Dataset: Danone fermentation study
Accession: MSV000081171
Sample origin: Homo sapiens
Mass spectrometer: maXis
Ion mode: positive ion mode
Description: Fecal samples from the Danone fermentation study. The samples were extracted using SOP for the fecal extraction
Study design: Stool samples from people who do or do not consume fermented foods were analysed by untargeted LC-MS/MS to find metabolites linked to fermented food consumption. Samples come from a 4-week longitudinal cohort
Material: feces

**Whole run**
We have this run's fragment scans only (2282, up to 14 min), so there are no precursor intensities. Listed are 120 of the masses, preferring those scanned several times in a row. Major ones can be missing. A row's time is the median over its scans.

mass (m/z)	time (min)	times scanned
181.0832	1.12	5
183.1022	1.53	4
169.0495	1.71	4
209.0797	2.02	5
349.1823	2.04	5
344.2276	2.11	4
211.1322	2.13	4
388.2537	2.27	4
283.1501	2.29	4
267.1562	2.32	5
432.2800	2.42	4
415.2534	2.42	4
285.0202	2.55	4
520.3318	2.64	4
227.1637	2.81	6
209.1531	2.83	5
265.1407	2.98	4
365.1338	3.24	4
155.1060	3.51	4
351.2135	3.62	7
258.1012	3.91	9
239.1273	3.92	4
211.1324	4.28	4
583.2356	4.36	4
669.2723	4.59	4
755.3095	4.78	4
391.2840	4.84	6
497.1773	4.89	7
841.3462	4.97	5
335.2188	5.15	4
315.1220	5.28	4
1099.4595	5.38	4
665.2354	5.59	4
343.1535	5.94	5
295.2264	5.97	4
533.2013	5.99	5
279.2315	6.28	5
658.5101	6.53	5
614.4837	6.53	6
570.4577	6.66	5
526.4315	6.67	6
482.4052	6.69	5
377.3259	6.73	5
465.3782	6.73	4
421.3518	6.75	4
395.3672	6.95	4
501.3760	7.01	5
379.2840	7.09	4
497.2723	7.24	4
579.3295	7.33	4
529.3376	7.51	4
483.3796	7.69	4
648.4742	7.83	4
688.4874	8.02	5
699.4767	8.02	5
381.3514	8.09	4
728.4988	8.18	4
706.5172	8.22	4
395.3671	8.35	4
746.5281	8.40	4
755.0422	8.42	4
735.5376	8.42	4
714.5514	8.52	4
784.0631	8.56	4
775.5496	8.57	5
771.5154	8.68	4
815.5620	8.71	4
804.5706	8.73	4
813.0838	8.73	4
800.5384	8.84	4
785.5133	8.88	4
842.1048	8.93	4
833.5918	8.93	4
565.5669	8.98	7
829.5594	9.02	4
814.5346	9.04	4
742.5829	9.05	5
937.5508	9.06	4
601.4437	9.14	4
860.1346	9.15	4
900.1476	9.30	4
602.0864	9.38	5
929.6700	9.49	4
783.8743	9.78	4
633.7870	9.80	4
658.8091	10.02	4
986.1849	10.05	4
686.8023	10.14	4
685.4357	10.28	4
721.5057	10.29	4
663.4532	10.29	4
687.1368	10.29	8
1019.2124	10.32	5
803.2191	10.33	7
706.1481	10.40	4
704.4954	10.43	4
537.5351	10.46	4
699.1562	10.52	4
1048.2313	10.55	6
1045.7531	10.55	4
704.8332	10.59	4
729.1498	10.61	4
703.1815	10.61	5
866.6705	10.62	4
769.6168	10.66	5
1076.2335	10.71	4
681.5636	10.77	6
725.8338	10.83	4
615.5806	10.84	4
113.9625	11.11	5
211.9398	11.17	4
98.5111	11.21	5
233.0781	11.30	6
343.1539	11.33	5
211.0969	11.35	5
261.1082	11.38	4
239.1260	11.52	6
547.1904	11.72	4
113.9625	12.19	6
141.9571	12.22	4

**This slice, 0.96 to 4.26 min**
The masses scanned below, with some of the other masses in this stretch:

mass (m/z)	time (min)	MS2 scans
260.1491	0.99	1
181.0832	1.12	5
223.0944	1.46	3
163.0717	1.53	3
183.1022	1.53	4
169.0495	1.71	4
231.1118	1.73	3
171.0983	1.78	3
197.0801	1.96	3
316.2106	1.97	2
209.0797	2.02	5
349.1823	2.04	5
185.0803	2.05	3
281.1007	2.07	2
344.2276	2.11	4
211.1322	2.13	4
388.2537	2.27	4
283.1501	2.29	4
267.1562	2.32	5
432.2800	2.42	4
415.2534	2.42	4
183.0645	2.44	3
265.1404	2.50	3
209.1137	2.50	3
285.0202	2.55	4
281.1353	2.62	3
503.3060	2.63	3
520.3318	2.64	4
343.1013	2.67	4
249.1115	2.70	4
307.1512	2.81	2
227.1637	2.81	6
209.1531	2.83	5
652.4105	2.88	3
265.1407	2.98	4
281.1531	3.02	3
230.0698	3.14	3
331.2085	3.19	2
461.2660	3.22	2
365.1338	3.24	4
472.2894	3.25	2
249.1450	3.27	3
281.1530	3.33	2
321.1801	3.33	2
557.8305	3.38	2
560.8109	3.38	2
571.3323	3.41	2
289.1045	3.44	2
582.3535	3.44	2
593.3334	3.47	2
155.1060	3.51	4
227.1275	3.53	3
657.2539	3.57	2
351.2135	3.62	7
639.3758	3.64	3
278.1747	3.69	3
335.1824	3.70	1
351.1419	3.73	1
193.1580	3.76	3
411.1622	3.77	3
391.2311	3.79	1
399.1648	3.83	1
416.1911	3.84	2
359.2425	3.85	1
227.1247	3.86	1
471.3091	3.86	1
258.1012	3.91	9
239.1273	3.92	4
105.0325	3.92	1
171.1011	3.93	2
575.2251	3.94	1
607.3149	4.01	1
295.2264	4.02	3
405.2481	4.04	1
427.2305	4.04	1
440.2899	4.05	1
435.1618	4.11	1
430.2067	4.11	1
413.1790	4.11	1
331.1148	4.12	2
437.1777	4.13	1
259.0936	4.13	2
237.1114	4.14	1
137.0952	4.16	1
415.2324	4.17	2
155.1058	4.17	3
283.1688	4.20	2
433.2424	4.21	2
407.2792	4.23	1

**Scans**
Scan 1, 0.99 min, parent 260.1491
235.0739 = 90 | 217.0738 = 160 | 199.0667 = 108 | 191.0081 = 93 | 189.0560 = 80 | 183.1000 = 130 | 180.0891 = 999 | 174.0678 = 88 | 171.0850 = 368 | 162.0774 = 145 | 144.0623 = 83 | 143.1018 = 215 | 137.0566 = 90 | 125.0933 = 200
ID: Best ion formula, uncertain: C12H22NO5+. The call may need more than this one scan. Much of the strong signal is not assigned to this ion.

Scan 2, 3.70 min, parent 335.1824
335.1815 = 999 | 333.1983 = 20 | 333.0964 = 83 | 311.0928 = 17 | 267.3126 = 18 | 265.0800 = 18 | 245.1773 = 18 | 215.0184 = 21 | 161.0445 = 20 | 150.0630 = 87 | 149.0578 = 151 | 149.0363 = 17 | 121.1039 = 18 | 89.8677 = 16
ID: Best ion formula, uncertain: C17H28NaO5+. This ion alone may not settle the call.

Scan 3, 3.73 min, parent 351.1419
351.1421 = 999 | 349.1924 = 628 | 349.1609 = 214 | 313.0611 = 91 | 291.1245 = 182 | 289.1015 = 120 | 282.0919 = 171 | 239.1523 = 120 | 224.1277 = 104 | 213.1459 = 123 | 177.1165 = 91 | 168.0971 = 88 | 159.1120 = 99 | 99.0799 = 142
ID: No annotation.

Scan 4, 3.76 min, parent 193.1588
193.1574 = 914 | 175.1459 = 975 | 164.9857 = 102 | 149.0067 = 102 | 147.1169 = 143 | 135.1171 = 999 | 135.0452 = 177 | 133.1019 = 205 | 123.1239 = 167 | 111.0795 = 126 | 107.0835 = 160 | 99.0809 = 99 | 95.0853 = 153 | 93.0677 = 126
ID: The ion is C13H21O+. This scan alone may not settle the call.

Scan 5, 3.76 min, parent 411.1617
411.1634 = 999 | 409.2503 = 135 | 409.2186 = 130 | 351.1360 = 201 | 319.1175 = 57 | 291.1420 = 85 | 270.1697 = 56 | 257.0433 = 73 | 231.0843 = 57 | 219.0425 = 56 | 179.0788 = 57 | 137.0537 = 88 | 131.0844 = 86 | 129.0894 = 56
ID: Best ion formula, uncertain: C18H28NaO9+. This scan alone may not settle the call.

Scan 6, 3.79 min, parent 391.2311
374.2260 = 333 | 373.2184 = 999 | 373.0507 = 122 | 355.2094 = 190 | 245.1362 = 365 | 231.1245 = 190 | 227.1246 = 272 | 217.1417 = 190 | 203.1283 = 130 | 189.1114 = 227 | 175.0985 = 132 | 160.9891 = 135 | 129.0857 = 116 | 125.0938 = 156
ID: Best ion formula, uncertain: C20H31N4O4+. This scan alone may not settle the call.

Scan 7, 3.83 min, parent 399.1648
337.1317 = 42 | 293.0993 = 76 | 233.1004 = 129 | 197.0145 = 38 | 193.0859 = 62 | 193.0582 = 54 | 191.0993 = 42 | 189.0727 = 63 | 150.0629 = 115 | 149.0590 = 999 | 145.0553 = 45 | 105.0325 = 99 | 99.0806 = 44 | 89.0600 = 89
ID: Best ion formula, uncertain: C19H27O9+. This scan alone may not settle the call.
Peaks: 89.0600: C4H9O2+; 99.0806: C6H11O+; 105.0325: C7H5O+; 149.0590: C9H9O2+; 193.0859: C11H13O3+; 233.1004: C10H17O6+; 293.0993: C15H17O6+

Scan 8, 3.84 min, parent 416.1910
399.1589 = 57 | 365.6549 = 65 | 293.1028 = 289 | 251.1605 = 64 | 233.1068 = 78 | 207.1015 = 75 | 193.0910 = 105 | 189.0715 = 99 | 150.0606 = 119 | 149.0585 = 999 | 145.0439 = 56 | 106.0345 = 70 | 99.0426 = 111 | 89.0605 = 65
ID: Best ion formula, uncertain: C20H26N5O5+. This scan alone may not settle the call.
Peaks: 149.0585: C9H9O2+; 207.1015: C12H15O3+; 233.1068: C16H13N2+; 293.1028: C18H15NO3+•

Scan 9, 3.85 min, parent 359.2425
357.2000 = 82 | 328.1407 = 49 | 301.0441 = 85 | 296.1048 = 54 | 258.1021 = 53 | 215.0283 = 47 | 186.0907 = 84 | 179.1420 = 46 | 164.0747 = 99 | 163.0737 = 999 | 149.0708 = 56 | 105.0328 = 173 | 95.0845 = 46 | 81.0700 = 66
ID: Best ion formula, uncertain: C19H35O6+. This ion alone may not settle the call.
Peaks: 81.0700: C6H9+; 95.0845: C7H11+; 105.0328: C7H5O+; 163.0737: C10H11O2+; 179.1420: C12H19O+

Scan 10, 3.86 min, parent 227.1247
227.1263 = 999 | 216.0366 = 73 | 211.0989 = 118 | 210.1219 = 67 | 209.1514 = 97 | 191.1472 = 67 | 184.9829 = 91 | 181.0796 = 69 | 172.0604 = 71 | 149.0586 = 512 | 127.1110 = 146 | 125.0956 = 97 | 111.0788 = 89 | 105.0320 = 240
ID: Precursor loses HCl to 191.1472.

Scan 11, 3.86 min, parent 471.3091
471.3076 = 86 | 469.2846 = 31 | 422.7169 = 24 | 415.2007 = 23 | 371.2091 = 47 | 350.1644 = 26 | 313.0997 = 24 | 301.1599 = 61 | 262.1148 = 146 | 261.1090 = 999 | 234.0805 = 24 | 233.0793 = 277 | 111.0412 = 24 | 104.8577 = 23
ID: Best ion formula, uncertain: C29H43O5+. This ion alone may not settle the call. Much of the strong signal is not assigned to this ion.

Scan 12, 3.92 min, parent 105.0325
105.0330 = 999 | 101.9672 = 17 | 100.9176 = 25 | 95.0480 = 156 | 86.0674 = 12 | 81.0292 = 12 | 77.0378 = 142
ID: Precursor loses CO to 77.0378. Small ions: 77.0378 C6H5+.

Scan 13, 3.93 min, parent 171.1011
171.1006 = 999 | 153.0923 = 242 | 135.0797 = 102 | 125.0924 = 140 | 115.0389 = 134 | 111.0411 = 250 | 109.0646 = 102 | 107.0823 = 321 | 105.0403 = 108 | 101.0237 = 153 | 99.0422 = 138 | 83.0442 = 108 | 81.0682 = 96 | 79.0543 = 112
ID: The ion is C9H15O3+.

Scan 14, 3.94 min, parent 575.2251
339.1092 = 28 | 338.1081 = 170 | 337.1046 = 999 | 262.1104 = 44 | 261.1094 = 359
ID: Best ion formula, uncertain: C31H36NaO9+.
Peaks: 261.1094: C13H18NaO4+

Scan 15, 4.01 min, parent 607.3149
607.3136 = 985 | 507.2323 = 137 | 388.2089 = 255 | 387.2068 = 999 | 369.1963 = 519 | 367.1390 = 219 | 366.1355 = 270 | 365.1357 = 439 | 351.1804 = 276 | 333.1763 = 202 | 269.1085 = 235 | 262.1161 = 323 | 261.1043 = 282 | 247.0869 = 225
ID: Likely formula C33H42N4O7 ([M+H]+, ion C33H43N4O7+). This scan alone may not settle the call.
Peaks: 247.0869: C16H11N2O+; 262.1161: C13H16N3O3+; 269.1085: C7H17N4O7+; 333.1763: C13H25N4O6+; 365.1357: C22H21O5+; 367.1390: C19H19N4O4+; 369.1963: C25H25N2O+; 387.2068: C25H27N2O2+; 507.2323: C28H33N3O6+•; 607.3136: C33H43N4O7+ precursor

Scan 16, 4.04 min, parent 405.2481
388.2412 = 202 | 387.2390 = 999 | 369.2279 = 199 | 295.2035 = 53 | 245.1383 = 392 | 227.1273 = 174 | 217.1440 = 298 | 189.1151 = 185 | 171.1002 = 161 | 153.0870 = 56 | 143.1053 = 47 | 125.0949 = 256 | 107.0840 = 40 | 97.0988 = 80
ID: The ion is C20H37O8+. This scan alone may not settle the call.

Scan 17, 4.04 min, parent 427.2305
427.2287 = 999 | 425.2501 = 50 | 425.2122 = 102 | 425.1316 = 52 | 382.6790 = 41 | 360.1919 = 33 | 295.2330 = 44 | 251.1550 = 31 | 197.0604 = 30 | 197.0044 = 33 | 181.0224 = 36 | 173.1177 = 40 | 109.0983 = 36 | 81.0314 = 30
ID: The ion is C20H36NaO8+. This ion alone may not settle the call.

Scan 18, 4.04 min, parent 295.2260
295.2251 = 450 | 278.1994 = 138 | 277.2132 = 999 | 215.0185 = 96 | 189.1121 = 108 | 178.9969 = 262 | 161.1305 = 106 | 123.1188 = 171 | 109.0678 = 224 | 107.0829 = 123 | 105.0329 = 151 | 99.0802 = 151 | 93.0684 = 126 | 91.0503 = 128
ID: Best ion formula, uncertain: C18H31O3+.

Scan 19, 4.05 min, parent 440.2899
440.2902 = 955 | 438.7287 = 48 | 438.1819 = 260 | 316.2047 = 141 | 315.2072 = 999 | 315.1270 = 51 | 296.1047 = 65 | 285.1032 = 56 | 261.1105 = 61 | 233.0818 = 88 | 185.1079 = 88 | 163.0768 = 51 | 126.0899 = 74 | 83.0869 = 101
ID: Best ion formula, uncertain: C26H38N3O3+. This scan alone may not settle the call.

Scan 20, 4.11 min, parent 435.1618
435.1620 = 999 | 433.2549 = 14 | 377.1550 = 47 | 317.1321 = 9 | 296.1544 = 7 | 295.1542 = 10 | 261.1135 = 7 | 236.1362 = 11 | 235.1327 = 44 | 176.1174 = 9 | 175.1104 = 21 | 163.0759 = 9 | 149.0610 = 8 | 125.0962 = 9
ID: Best ion formula, uncertain: C20H28NaO9+.
Peaks: 125.0962: C8H13O+; 175.1104: C12H15O+; 235.1327: C14H19O3+; 295.1542: C16H23O5+; 377.1550: C18H26NaO7+ loss of C2H2O2; 435.1620: C20H28NaO9+ precursor

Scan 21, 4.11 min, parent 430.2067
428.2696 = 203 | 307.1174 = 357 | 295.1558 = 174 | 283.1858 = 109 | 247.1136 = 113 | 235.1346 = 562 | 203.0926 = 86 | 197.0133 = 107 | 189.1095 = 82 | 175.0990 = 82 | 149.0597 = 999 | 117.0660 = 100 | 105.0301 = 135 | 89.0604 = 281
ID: The ion is C20H32NO9+. This scan alone may not settle the call.
Peaks: 149.0597: C9H9O2+; 235.1346: C17H17N+•; 295.1558: C19H21NO2+•

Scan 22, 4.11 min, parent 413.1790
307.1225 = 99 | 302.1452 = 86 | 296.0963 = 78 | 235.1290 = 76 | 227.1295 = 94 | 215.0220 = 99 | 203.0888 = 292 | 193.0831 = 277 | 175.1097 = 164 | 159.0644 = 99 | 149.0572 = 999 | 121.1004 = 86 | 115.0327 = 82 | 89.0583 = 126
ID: Best ion formula, uncertain: C21H25N4O5+. This scan alone may not settle the call.
Peaks: 121.1004: C9H13+; 149.0572: C7H7N3O+•; 159.0644: C7H11O4+; 175.1097: C10H13N3+•; 193.0831: C9H11N3O2+•; 235.1290: C9H19N2O5+

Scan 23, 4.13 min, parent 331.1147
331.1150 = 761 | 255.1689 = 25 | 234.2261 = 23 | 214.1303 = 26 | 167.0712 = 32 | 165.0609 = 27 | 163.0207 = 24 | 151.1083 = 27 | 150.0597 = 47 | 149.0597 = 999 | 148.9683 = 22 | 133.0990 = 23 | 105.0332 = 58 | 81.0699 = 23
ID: Likely formula C16H20O6 ([M+Na]+, ion C16H20NaO6+).
Peaks: 105.0332: C7H5O+; 149.0597: C9H9O2+; 331.1150: C16H20NaO6+ precursor
Structure candidates for C16H20O6 [M+Na]+, most likely first: 2-[2-(2-prop-2-enoyloxyethoxy)ethoxy]ethyl benzoate, C=CC(=O)OCCOCCOCCOC(=O)c1ccccc1 9%; CCOC(=O)CC1(C2(c3ccccc3)OCCO2)OCCO1 8%; something else 83%

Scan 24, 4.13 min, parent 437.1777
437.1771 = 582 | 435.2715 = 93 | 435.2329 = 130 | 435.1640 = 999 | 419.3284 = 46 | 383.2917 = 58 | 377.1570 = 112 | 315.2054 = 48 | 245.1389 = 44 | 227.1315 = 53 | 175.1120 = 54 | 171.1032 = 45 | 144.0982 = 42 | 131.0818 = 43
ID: Best ion formula, uncertain: C20H30NaO9+. This scan alone may not settle the call.

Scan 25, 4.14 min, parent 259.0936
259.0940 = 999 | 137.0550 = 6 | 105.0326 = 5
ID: Best ion formula, uncertain: C13H16NaO4+.

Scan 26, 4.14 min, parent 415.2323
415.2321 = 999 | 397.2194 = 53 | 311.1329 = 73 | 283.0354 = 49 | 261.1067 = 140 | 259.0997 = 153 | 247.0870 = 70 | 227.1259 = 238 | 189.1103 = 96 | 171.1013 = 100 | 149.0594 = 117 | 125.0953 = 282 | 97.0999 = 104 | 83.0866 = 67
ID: The ion is C21H35O8+. This scan alone may not settle the call.

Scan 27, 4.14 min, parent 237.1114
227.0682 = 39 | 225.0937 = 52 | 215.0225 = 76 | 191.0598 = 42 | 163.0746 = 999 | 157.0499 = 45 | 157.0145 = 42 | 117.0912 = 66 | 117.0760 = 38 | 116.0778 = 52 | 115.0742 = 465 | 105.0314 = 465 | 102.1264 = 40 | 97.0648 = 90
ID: Likely formula C13H16O4 ([M+H]+, ion C13H17O4+). This scan alone may not settle the call.
Peaks: 97.0648: C6H9O+; 115.0742: C6H11O2+; 117.0912: C6H13O2+; 157.0499: C7H9O4+ loss of C6H8; 163.0746: C10H11O2+ loss of C3H6O2

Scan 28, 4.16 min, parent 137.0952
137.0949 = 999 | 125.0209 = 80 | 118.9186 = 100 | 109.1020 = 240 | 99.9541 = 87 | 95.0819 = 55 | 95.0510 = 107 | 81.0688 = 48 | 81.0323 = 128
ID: The ion is C9H13O+. This scan alone may not settle the call.

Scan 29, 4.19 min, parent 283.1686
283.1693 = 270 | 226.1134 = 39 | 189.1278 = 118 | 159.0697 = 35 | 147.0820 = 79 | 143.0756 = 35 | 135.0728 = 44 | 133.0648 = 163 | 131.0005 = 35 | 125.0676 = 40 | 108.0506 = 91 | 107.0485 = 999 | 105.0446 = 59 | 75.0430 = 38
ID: Likely formula C19H22O2 ([M+H]+, ion C19H23O2+). This scan alone may not settle the call.
Peaks: 107.0485: C7H7O+; 133.0648: C9H9O+; 283.1693: C19H23O2+ precursor

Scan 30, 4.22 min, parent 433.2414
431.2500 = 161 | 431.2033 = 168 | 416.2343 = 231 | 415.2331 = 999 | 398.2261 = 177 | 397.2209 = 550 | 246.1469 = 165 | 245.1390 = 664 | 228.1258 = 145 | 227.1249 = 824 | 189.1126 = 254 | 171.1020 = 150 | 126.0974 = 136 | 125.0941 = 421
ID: Best ion formula, uncertain: C21H37O9+. This scan alone may not settle the call.

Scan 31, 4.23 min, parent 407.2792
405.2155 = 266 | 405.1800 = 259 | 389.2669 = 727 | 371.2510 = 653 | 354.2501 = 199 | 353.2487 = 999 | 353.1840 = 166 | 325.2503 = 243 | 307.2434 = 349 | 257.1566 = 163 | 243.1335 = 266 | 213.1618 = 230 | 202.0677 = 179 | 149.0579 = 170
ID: Likely formula C24H38O5 ([M+H]+, ion C24H39O5+). Much of the strong signal is not assigned to this ion.

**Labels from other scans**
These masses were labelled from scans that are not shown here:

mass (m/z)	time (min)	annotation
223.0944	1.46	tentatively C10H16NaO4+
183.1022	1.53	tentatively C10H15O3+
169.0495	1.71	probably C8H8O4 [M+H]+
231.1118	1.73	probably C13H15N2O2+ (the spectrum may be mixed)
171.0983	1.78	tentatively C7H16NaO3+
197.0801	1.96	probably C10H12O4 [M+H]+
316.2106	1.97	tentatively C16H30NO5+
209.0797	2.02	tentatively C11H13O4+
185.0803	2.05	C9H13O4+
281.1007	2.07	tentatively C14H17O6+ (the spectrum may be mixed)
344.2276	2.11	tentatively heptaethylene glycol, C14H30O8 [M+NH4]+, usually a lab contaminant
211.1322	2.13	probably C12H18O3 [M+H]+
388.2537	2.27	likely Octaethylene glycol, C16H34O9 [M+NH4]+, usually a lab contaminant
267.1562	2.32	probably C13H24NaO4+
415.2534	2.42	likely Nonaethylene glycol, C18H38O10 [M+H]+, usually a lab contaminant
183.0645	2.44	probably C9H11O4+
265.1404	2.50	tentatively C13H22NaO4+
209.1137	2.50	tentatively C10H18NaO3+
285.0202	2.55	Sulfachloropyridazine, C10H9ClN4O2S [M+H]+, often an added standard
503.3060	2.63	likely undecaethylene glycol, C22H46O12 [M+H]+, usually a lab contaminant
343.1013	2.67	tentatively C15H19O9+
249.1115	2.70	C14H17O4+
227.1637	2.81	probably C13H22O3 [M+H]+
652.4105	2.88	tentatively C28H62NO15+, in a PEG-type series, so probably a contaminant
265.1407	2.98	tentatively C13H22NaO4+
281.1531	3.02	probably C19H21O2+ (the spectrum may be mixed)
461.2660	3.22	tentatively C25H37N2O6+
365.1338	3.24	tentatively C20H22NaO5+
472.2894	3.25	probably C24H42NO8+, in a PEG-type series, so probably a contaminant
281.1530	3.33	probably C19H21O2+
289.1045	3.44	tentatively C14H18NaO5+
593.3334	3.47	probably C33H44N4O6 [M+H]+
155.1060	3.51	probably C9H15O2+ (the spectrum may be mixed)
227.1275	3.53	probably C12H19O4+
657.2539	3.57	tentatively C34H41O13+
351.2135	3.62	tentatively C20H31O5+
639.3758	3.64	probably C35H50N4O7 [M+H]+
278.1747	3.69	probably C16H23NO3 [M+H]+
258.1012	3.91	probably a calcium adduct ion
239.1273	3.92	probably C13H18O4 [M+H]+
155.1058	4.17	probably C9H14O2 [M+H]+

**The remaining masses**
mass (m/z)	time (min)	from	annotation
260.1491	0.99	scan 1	tentatively C12H22NO5+ (the spectrum may be mixed)
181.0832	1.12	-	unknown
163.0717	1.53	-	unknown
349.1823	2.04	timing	probably [M+Na]+ of the molecule that gives 344.2276 (tentatively heptaethylene glycol), usually a lab contaminant
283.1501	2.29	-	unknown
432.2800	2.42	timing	probably [M+NH4]+ of the molecule that gives 415.2534 (likely Nonaethylene glycol), usually a lab contaminant
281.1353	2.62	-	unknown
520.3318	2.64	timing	probably [M+NH4]+ of the molecule that gives 503.3060 (likely undecaethylene glycol), usually a lab contaminant
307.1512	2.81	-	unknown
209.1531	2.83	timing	probably [M+H-H2O]+ of the molecule that gives 227.1637 (C13H22O3)
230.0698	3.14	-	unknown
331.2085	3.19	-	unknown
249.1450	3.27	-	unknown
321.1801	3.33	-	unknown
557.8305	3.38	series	likely a PEG-type polymer or detergent, in a series with steps of C2H4O
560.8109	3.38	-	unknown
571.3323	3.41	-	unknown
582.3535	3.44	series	likely a PEG-type polymer or detergent, in a series with steps of C2H4O
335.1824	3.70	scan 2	tentatively C17H28NaO5+
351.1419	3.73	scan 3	unknown
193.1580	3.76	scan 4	probably C13H21O+
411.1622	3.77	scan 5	tentatively C18H28NaO9+
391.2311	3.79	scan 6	tentatively C20H31N4O4+
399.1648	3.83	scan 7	tentatively C19H27O9+
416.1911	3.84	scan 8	tentatively C20H26N5O5+
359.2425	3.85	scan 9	tentatively C19H35O6+
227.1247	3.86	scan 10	unknown
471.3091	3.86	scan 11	tentatively C29H43O5+ (the spectrum may be mixed)
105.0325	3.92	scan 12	unknown
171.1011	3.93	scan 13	probably C9H15O3+
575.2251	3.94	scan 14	tentatively C31H36NaO9+
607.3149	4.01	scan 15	probably C33H42N4O7 [M+H]+
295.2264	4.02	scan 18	tentatively C18H31O3+
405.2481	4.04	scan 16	probably C20H37O8+
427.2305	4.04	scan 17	probably C20H36NaO8+
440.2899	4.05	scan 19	tentatively C26H38N3O3+
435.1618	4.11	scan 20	tentatively C20H28NaO9+
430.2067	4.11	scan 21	probably C20H32NO9+
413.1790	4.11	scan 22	tentatively C21H25N4O5+
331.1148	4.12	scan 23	probably C16H20O6 [M+Na]+
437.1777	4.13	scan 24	tentatively C20H30NaO9+
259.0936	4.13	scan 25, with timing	probably [M+Na]+ of the molecule that gives 237.1114 (C13H16O4)
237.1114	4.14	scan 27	probably C13H16O4 [M+H]+
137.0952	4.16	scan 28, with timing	probably [M+H-H2O]+ of the molecule that gives 155.1058 (C9H14O2)
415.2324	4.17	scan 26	probably C21H35O8+
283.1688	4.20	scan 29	probably C19H22O2 [M+H]+
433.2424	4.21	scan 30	tentatively C21H37O9+
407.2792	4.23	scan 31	probably C24H38O5 [M+H]+ (the spectrum may be mixed)

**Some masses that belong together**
- At 2.11 min, 2 masses probably come from one molecule, tentatively heptaethylene glycol (C14H30O8), usually a lab contaminant: 344.2276 [M+NH4]+ and 349.1823 [M+Na]+.
- At 2.42 min, 2 masses probably come from one molecule, likely Nonaethylene glycol (C18H38O10), usually a lab contaminant: 415.2534 [M+H]+ and 432.2800 [M+NH4]+.
- At 2.63 min, 2 masses probably come from one molecule, likely undecaethylene glycol (C22H46O12), usually a lab contaminant: 503.3060 [M+H]+ and 520.3318 [M+NH4]+.
- At 2.81 min, 2 masses probably come from one molecule, C13H22O3: 227.1637 [M+H]+ and 209.1531 [M+H-H2O]+.
- At 4.14 min, 2 masses probably come from one molecule, C13H16O4: 237.1114 [M+H]+ and 259.0936 [M+Na]+.
- At 4.17 min, 2 masses probably come from one molecule, C9H14O2: 155.1058 [M+H]+ and 137.0952 [M+H-H2O]+.